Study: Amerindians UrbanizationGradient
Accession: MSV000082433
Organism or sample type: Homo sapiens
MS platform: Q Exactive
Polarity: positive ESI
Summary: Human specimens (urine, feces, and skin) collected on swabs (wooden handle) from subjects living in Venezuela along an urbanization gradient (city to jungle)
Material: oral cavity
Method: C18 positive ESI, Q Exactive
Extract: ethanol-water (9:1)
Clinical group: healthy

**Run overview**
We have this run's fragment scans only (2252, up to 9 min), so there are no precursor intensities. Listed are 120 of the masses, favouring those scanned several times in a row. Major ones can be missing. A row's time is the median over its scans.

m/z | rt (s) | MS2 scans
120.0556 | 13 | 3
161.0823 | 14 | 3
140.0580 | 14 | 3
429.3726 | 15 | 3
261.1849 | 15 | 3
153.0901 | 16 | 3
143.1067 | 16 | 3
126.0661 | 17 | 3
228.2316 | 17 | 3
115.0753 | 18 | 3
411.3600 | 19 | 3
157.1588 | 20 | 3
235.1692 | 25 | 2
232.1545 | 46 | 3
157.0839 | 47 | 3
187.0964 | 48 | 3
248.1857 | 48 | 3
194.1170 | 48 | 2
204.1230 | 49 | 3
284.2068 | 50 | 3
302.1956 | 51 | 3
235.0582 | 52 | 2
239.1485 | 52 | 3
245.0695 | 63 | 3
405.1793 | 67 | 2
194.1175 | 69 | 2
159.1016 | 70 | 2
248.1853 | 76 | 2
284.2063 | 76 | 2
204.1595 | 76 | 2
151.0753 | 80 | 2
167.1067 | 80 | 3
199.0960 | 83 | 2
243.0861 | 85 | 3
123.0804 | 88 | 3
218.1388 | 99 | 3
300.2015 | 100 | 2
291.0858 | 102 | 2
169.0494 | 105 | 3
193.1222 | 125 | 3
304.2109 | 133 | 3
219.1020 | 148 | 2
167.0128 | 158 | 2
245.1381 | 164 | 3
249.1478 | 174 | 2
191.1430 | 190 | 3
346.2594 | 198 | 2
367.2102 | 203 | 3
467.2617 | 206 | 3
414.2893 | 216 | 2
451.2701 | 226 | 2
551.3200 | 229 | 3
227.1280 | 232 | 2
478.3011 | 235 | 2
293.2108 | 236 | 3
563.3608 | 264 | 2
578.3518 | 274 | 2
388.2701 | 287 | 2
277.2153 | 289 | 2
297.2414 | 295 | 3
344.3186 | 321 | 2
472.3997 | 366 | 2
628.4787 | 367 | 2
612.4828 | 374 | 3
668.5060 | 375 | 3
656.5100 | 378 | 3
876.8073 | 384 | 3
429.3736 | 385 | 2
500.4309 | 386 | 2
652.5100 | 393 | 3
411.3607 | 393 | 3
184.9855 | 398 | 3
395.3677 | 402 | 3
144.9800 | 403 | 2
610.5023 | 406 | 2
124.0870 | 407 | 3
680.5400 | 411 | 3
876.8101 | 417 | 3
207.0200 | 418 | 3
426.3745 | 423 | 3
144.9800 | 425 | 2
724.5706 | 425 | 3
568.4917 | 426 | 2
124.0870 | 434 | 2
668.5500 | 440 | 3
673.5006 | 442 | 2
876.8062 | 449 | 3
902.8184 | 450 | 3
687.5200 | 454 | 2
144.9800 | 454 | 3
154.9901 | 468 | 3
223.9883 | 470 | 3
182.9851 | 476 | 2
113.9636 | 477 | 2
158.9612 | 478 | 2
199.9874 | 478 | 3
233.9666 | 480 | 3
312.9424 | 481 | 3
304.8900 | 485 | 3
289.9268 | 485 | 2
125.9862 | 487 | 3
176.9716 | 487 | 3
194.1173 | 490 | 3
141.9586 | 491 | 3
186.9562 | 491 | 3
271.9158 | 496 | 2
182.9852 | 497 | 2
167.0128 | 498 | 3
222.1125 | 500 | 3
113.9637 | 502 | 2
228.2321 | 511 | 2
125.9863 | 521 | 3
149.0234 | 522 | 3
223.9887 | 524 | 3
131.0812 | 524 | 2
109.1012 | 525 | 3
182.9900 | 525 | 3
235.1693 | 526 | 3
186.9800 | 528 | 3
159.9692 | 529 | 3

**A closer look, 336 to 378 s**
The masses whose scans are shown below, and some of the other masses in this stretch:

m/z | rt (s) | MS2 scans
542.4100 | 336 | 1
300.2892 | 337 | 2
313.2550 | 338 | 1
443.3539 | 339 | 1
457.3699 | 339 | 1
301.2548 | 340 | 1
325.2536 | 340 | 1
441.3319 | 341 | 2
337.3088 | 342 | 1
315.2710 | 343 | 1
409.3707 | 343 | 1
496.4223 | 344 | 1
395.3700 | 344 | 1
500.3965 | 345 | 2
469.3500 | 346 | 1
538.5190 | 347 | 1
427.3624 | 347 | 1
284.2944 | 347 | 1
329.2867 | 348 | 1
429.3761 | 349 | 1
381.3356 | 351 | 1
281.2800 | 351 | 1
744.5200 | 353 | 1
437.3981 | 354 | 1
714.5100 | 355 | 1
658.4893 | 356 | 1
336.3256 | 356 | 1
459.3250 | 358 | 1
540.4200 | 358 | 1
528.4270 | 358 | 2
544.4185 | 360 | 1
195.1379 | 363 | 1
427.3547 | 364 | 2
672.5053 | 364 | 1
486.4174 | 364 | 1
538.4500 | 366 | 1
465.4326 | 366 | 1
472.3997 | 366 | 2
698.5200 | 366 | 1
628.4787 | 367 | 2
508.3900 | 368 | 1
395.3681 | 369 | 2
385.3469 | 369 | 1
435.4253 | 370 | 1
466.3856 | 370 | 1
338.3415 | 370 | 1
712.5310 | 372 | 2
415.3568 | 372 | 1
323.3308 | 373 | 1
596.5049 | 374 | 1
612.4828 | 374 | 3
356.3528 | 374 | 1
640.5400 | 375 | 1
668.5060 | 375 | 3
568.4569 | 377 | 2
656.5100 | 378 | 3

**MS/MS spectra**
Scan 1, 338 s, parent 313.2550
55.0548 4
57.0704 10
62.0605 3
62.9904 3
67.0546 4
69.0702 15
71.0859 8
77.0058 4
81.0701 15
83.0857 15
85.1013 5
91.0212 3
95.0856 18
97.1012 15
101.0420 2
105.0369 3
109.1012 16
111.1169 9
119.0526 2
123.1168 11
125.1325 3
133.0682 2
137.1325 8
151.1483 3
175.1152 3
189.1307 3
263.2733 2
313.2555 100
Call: By mass alone: 151.1483 C11H19+, 137.1325 C10H17+, 125.1325 C9H17+, 123.1168 C9H15+, 111.1169 C8H15+, 109.1012 C8H13+, 97.1012 C7H13+, 95.0856 C7H11+, 85.1013 C6H13+, 83.0857 C6H11+, 81.0701 C6H9+, 71.0859 C5H11+, 69.0702 C5H9+, 67.0546 C5H7+, 62.0605 C2H8NO+, 57.0704 C4H9+, 55.0548 C4H7+.

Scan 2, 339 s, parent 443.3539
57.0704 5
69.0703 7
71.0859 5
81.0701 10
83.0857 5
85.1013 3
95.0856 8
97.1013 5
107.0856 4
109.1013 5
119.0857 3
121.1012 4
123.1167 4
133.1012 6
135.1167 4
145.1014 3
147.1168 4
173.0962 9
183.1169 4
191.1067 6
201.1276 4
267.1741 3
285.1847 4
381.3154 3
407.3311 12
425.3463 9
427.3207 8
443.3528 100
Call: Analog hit: cholestan-6-oxo-3,5-diol (LMST01010126) | CC(C)CCCC(C)C1CCC2C3CC(=O)C4(O)CC(O)CCC4(C)C3CCC12C | [M+H-H2O]+ | delta +42.0106 | +C2H2O. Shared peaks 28, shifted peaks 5. Ion formula C29H47O3+. The scaffold is a hypothesis.
Fragment ions: 57.0704 = C4H9+; 69.0703 = C5H9+; 71.0859 = C5H11+; 81.0701 = C6H9+; 83.0857 = C6H11+; 95.0856 = C7H11+; 97.1013 = C7H13+; 107.0856 = C8H11+; 109.1013 = C8H13+; 119.0857 = C9H11+; 123.1167 = C9H15+; 145.1014 = C11H13+; 147.1168 = C11H15+; 173.0962 = C12H13O+; 201.1276 = C14H17O+; 407.3311 = C29H43O+ loss of 2 H2O; 443.3528 = C29H47O3+ precursor

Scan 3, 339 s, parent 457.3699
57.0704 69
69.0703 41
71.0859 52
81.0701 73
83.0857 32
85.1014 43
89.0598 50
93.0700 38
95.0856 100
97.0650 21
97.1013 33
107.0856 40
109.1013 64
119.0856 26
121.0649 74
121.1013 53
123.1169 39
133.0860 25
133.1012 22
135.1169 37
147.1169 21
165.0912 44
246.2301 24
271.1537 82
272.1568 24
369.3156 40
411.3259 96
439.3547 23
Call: C30H49O3+; most likely C30H48O3 as [M+H]+. No structure assigned.
Fragment ions: 57.0704 = C4H9+; 69.0703 = C5H9+; 71.0859 = C5H11+; 81.0701 = C6H9+; 83.0857 = C6H11+; 85.1014 = C6H13+; 93.0700 = C7H9+; 95.0856 = C7H11+; 97.0650 = C6H9O+; 97.1013 = C7H13+; 107.0856 = C8H11+; 109.1013 = C8H13+; 119.0856 = C9H11+; 121.0649 = C8H9O+; 123.1169 = C9H15+; 147.1169 = C11H15+; 165.0912 = C10H13O2+; 369.3156 = C26H41O+ loss of C4H8O2; 411.3259 = C28H43O2+ loss of C2H6O; 439.3547 = C30H47O2+ loss of H2O
Structure candidates for C30H48O3 [M+H]+, most likely first: Oleanolic acid, CC1(C)CCC2(C(=O)O)CCC3(C)C(=CCC4C5(C)CCC(O)C(C)(C)C5CCC43C)C2C1: 16%; Beta-Boswellic acid, CC1CCC2(C)CCC3(C)C(=CCC4C5(C)CCC(O)C(C)(C(=O)O)C5CCC43C)C2C1C: 4%; none of these: 80%

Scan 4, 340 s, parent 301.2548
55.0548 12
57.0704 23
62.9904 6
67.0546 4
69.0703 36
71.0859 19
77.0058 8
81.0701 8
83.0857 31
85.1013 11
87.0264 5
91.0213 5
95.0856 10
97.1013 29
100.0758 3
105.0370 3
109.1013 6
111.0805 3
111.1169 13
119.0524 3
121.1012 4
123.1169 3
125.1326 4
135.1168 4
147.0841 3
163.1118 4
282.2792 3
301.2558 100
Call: Formula candidates: C18H37OS+, score 0.10. By mass alone: 125.1326 C9H17+, 111.1169 C8H15+, 97.1013 C7H13+, 95.0856 C7H11+, 85.1013 C6H13+, 83.0857 C6H11+, 81.0701 C6H9+, 71.0859 C5H11+, 69.0703 C5H9+, 67.0546 C5H7+, 57.0704 C4H9+, 55.0548 C4H7+.

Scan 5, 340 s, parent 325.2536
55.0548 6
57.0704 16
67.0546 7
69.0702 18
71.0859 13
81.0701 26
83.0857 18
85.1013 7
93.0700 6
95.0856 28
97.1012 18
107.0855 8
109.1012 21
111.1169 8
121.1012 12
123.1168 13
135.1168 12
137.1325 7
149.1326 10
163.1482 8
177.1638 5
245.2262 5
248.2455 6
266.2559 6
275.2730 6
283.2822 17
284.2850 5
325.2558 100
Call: By mass alone: 163.1482 C12H19+, 149.1326 C11H17+, 137.1325 C10H17+, 123.1168 C9H15+, 111.1169 C8H15+, 109.1012 C8H13+, 107.0855 C8H11+, 97.1012 C7H13+, 95.0856 C7H11+, 93.0700 C7H9+, 85.1013 C6H13+, 83.0857 C6H11+, 81.0701 C6H9+, 71.0859 C5H11+, 69.0702 C5H9+, 67.0546 C5H7+, 57.0704 C4H9+, 55.0548 C4H7+.

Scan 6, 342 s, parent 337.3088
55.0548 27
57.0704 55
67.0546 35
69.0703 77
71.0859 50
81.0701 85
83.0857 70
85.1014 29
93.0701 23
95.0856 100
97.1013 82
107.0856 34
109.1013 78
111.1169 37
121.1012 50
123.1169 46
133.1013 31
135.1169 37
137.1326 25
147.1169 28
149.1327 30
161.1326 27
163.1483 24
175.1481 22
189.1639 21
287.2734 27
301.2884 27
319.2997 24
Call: The ion is C22H41O2+.
Fragment ions: 55.0548 = C4H7+; 57.0704 = C4H9+; 67.0546 = C5H7+; 69.0703 = C5H9+; 71.0859 = C5H11+; 81.0701 = C6H9+; 83.0857 = C6H11+; 85.1014 = C6H13+; 93.0701 = C7H9+; 95.0856 = C7H11+; 97.1013 = C7H13+; 107.0856 = C8H11+; 109.1013 = C8H13+; 111.1169 = C8H15+; 123.1169 = C9H15+; 137.1326 = C10H17+; 147.1169 = C11H15+; 149.1327 = C11H17+ loss of C11H24O2; 161.1326 = C12H17+; 163.1483 = C12H19+ loss of C10H22O2; 175.1481 = C13H19+; 287.2734 = C21H35+; 301.2884 = C22H37+ loss of 2 H2O; 319.2997 = C22H39O+ loss of H2O

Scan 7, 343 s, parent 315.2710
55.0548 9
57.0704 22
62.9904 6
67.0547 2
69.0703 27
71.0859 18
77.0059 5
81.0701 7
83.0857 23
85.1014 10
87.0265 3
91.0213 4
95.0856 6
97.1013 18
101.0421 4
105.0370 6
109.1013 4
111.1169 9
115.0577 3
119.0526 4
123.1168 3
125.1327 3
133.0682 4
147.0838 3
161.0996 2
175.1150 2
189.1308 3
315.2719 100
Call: Formula candidates: C19H39OS+, score 0.42. By mass alone: 125.1327 C9H17+, 111.1169 C8H15+, 109.1013 C8H13+, 97.1013 C7H13+, 95.0856 C7H11+, 85.1014 C6H13+, 83.0857 C6H11+, 81.0701 C6H9+, 71.0859 C5H11+, 69.0703 C5H9+, 67.0547 C5H7+, 57.0704 C4H9+, 55.0548 C4H7+.

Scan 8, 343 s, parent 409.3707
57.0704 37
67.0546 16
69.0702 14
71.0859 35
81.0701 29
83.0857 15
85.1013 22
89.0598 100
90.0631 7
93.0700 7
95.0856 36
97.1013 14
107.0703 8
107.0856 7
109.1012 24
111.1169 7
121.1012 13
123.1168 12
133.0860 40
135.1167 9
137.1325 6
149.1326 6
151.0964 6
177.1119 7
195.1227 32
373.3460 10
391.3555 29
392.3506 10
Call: C22H50NO5+; most likely C22H46O5 as [M+NH4]+. No structure assigned. What was isolated is the M+1 isotope of that ion.

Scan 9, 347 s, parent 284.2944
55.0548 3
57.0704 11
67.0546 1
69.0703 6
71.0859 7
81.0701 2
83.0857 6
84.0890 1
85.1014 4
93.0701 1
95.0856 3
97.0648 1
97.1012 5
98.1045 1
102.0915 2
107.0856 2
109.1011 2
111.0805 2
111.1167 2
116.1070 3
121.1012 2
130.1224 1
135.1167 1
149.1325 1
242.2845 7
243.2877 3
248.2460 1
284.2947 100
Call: C18H38NO+; most likely C18H37NO as [M+H]+. No structure assigned.
Fragment ions: 55.0548 = C4H7+; 57.0704 = C4H9+; 67.0546 = C5H7+; 69.0703 = C5H9+; 71.0859 = C5H11+; 81.0701 = C6H9+; 83.0857 = C6H11+; 85.1014 = C6H13+ loss of C12H25NO; 93.0701 = C7H9+; 95.0856 = C7H11+; 97.0648 = C6H9O+; 97.1012 = C7H13+ loss of C11H25NO; 102.0915 = C5H12NO+ loss of C13H26; 107.0856 = C8H11+; 109.1011 = C8H13+; 111.0805 = C7H11O+; 111.1167 = C8H15+ loss of C10H23NO; 116.1070 = C6H14NO+ loss of C12H24; 130.1224 = C7H16NO+ loss of C11H22; 149.1325 = C11H17+; 242.2845 = C16H36N+ loss of C2H2O; 284.2947 = C18H38NO+ precursor

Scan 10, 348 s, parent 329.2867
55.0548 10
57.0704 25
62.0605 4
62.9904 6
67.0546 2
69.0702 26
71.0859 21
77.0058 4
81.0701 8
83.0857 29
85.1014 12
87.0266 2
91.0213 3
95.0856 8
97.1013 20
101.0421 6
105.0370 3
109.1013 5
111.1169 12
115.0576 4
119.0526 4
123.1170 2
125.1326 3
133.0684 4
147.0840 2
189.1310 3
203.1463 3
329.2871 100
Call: By mass alone: 125.1326 C9H17+, 123.1170 C9H15+, 111.1169 C8H15+, 109.1013 C8H13+, 97.1013 C7H13+, 95.0856 C7H11+, 85.1014 C6H13+, 83.0857 C6H11+, 81.0701 C6H9+, 71.0859 C5H11+, 69.0702 C5H9+, 67.0546 C5H7+, 62.0605 C2H8NO+, 57.0704 C4H9+, 55.0548 C4H7+.

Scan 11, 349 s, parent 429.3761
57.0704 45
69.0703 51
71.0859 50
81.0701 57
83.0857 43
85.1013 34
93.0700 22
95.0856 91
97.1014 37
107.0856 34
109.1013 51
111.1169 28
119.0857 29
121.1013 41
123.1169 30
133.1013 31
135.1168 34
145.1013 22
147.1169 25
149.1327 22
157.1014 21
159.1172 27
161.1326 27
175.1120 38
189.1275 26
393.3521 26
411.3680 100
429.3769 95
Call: Level 4: C26H52O2S | [M+H]+.
Fragment ions: 57.0704 = C4H9+; 69.0703 = C5H9+; 71.0859 = C5H11+; 81.0701 = C6H9+; 83.0857 = C6H11+; 85.1013 = C6H13+; 93.0700 = C7H9+; 95.0856 = C7H11+; 97.1014 = C7H13+; 107.0856 = C8H11+; 109.1013 = C8H13+; 111.1169 = C8H15+; 119.0857 = C9H11+; 123.1169 = C9H15+; 147.1169 = C11H15+; 149.1327 = C11H17+; 161.1326 = C12H17+; 411.3680 = C26H51OS+ loss of H2O; 429.3769 = C26H53O2S+ precursor

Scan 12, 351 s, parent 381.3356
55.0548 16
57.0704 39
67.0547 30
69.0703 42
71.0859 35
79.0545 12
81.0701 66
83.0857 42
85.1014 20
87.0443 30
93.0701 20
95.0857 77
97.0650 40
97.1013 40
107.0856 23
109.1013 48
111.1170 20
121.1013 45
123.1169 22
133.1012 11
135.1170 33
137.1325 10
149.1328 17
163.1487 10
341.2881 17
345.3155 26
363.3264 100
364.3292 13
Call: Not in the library, but it fragments like FA 18:2;O offset by +84.0939 = +C6H12. (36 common, 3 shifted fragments) Ion C24H45O3+, neutral C24H44O3. Likely change: C6H12 more (longer chain). The scaffold is a hypothesis.
Fragment ions: 55.0548 = C4H7+; 57.0704 = C4H9+; 67.0547 = C5H7+; 69.0703 = C5H9+; 71.0859 = C5H11+; 79.0545 = C6H7+; 81.0701 = C6H9+; 83.0857 = C6H11+; 85.1014 = C6H13+; 93.0701 = C7H9+; 95.0857 = C7H11+; 97.0650 = C6H9O+; 97.1013 = C7H13+; 107.0856 = C8H11+; 109.1013 = C8H13+; 111.1170 = C8H15+; 123.1169 = C9H15+; 137.1325 = C10H17+; 149.1328 = C11H17+; 163.1487 = C12H19+; 345.3155 = C24H41O+ loss of 2 H2O; 363.3264 = C24H43O2+ loss of H2O

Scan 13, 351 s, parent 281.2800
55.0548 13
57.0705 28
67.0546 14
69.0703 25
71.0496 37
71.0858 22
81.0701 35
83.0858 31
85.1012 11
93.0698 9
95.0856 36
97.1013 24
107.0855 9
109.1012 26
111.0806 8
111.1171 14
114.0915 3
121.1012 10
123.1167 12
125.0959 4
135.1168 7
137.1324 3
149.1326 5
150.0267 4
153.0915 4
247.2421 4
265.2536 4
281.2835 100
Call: By mass alone: 81.0701 C6H9+, 71.0858 C5H11+, 71.0496 C4H7O+, 69.0703 C5H9+, 67.0546 C5H7+, 57.0705 C4H9+, 55.0548 C4H7+.

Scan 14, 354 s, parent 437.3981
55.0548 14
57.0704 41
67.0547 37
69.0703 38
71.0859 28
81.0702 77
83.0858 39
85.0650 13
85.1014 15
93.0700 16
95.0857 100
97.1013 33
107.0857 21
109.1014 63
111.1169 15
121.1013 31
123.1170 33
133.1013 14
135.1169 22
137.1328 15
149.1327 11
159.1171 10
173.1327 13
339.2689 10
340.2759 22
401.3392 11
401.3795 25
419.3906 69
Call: The ion is C28H53O3+. Likely class: Fatty Acyls.
Fragment ions: 55.0548 = C4H7+; 57.0704 = C4H9+; 67.0547 = C5H7+; 69.0703 = C5H9+; 71.0859 = C5H11+; 81.0702 = C6H9+; 83.0858 = C6H11+; 85.0650 = C5H9O+; 85.1014 = C6H13+; 93.0700 = C7H9+; 95.0857 = C7H11+; 97.1013 = C7H13+; 107.0857 = C8H11+; 109.1014 = C8H13+; 111.1169 = C8H15+; 123.1170 = C9H15+; 137.1328 = C10H17+; 149.1327 = C11H17+; 159.1171 = C12H15+; 173.1327 = C13H17+; 401.3795 = C28H49O+ loss of 2 H2O; 419.3906 = C28H51O2+ loss of H2O

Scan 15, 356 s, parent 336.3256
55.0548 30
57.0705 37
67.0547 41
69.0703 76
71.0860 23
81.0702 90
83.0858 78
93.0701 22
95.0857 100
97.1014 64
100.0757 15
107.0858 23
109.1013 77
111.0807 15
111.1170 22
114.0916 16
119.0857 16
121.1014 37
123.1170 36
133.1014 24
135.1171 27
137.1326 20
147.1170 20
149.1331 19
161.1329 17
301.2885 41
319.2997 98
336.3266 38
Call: C22H42NO+; most likely C22H41NO as [M+H]+. No structure assigned.
Fragment ions: 55.0548 = C4H7+; 57.0705 = C4H9+; 67.0547 = C5H7+; 69.0703 = C5H9+; 71.0860 = C5H11+; 81.0702 = C6H9+; 83.0858 = C6H11+; 93.0701 = C7H9+; 95.0857 = C7H11+; 97.1014 = C7H13+; 100.0757 = C5H10NO+; 107.0858 = C8H11+; 109.1013 = C8H13+; 111.0807 = C7H11O+; 111.1170 = C8H15+; 114.0916 = C6H12NO+; 119.0857 = C9H11+; 123.1170 = C9H15+; 137.1326 = C10H17+ loss of C12H25NO; 147.1170 = C11H15+; 149.1331 = C11H17+ loss of C11H25NO; 161.1329 = C12H17+; 301.2885 = C22H37+ loss of H2O + NH3; 319.2997 = C22H39O+ loss of NH3; 336.3266 = C22H42NO+ precursor

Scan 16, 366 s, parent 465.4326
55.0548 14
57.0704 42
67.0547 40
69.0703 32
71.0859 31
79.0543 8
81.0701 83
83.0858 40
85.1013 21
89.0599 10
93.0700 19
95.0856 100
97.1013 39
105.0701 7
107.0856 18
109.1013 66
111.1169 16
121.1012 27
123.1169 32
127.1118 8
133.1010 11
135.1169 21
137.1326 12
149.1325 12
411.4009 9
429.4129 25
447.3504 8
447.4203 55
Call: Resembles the [M+H-H2O]+ spectrum of MG 22:0 (m/z 397.3676); the precursor differs by +C5H8. 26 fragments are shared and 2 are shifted. Ion formula C30H57O3+. The link is tentative.
Fragment ions: 55.0548 = C4H7+; 57.0704 = C4H9+; 67.0547 = C5H7+; 69.0703 = C5H9+; 71.0859 = C5H11+; 81.0701 = C6H9+; 83.0858 = C6H11+; 85.1013 = C6H13+; 93.0700 = C7H9+; 95.0856 = C7H11+; 97.1013 = C7H13+; 105.0701 = C8H9+; 107.0856 = C8H11+; 109.1013 = C8H13+; 111.1169 = C8H15+; 123.1169 = C9H15+; 137.1326 = C10H17+; 149.1325 = C11H17+

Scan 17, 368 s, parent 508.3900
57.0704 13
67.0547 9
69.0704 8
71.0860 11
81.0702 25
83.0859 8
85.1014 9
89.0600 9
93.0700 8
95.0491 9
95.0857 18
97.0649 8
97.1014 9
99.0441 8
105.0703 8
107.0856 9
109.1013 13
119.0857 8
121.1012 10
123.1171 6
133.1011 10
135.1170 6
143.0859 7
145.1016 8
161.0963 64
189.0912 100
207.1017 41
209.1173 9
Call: Formula candidates: C30H55NO3P+, score 0.10. By mass alone: 145.1016 C11H13+, 143.0859 C11H11+, 123.1171 C9H15+, 119.0857 C9H11+, 109.1013 C8H13+, 107.0856 C8H11+, 105.0703 C8H9+, 97.1014 C7H13+, 95.0857 C7H11+, 93.0700 C7H9+, 89.0600 C4H9O2+, 85.1014 C6H13+, 83.0859 C6H11+, 81.0702 C6H9+, 71.0860 C5H11+, 69.0704 C5H9+, 67.0547 C5H7+, 57.0704 C4H9+.

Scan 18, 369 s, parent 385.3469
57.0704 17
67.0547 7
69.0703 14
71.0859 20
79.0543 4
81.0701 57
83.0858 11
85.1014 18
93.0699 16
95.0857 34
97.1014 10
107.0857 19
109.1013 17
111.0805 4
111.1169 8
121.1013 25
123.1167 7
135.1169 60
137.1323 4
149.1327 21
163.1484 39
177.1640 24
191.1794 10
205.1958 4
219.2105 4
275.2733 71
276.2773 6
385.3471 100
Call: The ion is C27H45O+.
Fragment ions: 57.0704 = C4H9+; 67.0547 = C5H7+; 69.0703 = C5H9+; 71.0859 = C5H11+; 79.0543 = C6H7+; 81.0701 = C6H9+; 83.0858 = C6H11+; 85.1014 = C6H13+; 93.0699 = C7H9+; 95.0857 = C7H11+; 97.1014 = C7H13+; 107.0857 = C8H11+; 109.1013 = C8H13+; 111.0805 = C7H11O+; 111.1169 = C8H15+; 123.1167 = C9H15+; 137.1323 = C10H17+; 149.1327 = C11H17+; 163.1484 = C12H19+; 177.1640 = C13H21+; 191.1794 = C14H23+ loss of C13H22O; 205.1958 = C15H25+ loss of C12H20O; 219.2105 = C16H27+ loss of C11H18O; 275.2733 = C20H35+ loss of C7H10O; 385.3471 = C27H45O+ precursor

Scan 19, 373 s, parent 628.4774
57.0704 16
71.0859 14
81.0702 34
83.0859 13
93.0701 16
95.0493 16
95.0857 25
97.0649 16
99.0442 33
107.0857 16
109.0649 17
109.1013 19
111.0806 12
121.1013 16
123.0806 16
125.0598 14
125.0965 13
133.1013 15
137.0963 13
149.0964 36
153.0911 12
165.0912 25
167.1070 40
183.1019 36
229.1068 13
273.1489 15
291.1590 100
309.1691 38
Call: Best ion formula, uncertain: C35H66NO8+.
Fragment ions: 57.0704 = C4H9+; 71.0859 = C5H11+; 81.0702 = C6H9+; 83.0859 = C6H11+; 93.0701 = C7H9+; 95.0493 = C6H7O+; 95.0857 = C7H11+; 97.0649 = C6H9O+; 99.0442 = C5H7O2+; 107.0857 = C8H11+; 109.0649 = C7H9O+; 109.1013 = C8H13+; 111.0806 = C7H11O+; 125.0598 = C7H9O2+; 137.0963 = C9H13O+; 153.0911 = C9H13O2+; 165.0912 = C10H13O2+; 167.1070 = C10H15O2+; 183.1019 = C10H15O3+; 229.1068 = C11H17O5+; 273.1489 = C17H21O3+; 291.1590 = C17H23O4+; 309.1691 = C17H25O5+

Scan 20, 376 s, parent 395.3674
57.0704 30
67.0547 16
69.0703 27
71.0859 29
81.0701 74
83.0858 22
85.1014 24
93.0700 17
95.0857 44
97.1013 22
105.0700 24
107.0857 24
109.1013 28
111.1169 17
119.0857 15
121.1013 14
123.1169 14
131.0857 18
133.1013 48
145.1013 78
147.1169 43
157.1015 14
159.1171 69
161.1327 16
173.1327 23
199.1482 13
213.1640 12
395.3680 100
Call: C29H47+; most likely C29H50O2 as [M+H-2H2O]+. No structure assigned. Likely class: Steroids and steroid derivatives.
Fragment ions: 57.0704 = C4H9+; 67.0547 = C5H7+; 69.0703 = C5H9+; 71.0859 = C5H11+; 81.0701 = C6H9+; 83.0858 = C6H11+; 85.1014 = C6H13+; 93.0700 = C7H9+; 95.0857 = C7H11+; 97.1013 = C7H13+; 105.0700 = C8H9+; 107.0857 = C8H11+; 109.1013 = C8H13+; 111.1169 = C8H15+; 119.0857 = C9H11+; 123.1169 = C9H15+; 131.0857 = C10H11+; 145.1013 = C11H13+; 147.1169 = C11H15+; 157.1015 = C12H13+; 159.1171 = C12H15+; 161.1327 = C12H17+; 173.1327 = C13H17+; 199.1482 = C15H19+ loss of C14H28; 213.1640 = C16H21+ loss of C13H26; 395.3680 = C29H47+ precursor

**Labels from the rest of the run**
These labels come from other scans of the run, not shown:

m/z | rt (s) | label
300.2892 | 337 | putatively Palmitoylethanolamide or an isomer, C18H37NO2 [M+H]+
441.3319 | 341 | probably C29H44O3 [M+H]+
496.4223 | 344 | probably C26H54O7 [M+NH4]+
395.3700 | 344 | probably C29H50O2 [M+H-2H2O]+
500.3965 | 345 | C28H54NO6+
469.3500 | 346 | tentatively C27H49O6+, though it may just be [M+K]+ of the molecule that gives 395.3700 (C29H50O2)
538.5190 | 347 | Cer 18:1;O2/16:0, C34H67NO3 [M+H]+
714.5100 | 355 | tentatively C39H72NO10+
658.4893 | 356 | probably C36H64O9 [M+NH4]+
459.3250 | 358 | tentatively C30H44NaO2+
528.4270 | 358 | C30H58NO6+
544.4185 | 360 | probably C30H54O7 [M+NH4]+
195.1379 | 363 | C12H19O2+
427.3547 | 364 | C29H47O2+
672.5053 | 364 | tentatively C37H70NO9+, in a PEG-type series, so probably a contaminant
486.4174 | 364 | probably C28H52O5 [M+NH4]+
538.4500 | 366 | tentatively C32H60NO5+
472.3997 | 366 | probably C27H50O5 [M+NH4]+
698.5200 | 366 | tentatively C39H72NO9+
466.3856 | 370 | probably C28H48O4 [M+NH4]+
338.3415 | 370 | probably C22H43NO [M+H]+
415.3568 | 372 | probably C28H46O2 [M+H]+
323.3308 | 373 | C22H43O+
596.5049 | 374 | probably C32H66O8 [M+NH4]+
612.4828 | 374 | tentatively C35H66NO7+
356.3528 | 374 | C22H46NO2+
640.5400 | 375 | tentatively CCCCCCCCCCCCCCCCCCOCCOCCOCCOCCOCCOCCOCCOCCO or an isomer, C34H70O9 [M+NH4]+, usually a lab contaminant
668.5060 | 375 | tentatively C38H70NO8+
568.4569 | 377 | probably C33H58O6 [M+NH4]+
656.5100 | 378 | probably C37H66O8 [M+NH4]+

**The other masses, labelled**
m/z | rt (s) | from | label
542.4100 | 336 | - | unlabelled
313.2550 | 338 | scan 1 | unlabelled
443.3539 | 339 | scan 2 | C29H47O3+
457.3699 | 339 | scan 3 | probably C30H48O3 [M+H]+
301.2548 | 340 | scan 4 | unlabelled
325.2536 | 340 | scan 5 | unlabelled
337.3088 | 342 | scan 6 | C22H41O2+
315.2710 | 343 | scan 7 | unlabelled
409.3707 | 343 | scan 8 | perhaps an isotope peak of C22H50NO5+
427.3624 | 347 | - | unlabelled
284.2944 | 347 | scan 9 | probably C18H37NO [M+H]+
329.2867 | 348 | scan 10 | unlabelled
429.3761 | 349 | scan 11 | probably C26H52O2S [M+H]+
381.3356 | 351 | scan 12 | C24H45O3+
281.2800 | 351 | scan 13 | unlabelled
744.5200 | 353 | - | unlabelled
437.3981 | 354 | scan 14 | C28H53O3+
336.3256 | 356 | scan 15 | probably C22H41NO [M+H]+
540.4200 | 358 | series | likely a PEG-type polymer or detergent, in a series 44.026 Da apart in neutral mass
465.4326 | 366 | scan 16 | C30H57O3+
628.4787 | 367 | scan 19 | tentatively C35H66NO8+, in a PEG-type series, so probably a contaminant
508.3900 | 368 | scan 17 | unlabelled
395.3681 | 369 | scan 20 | probably C29H50O2 [M+H-2H2O]+
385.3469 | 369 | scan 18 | C27H45O+
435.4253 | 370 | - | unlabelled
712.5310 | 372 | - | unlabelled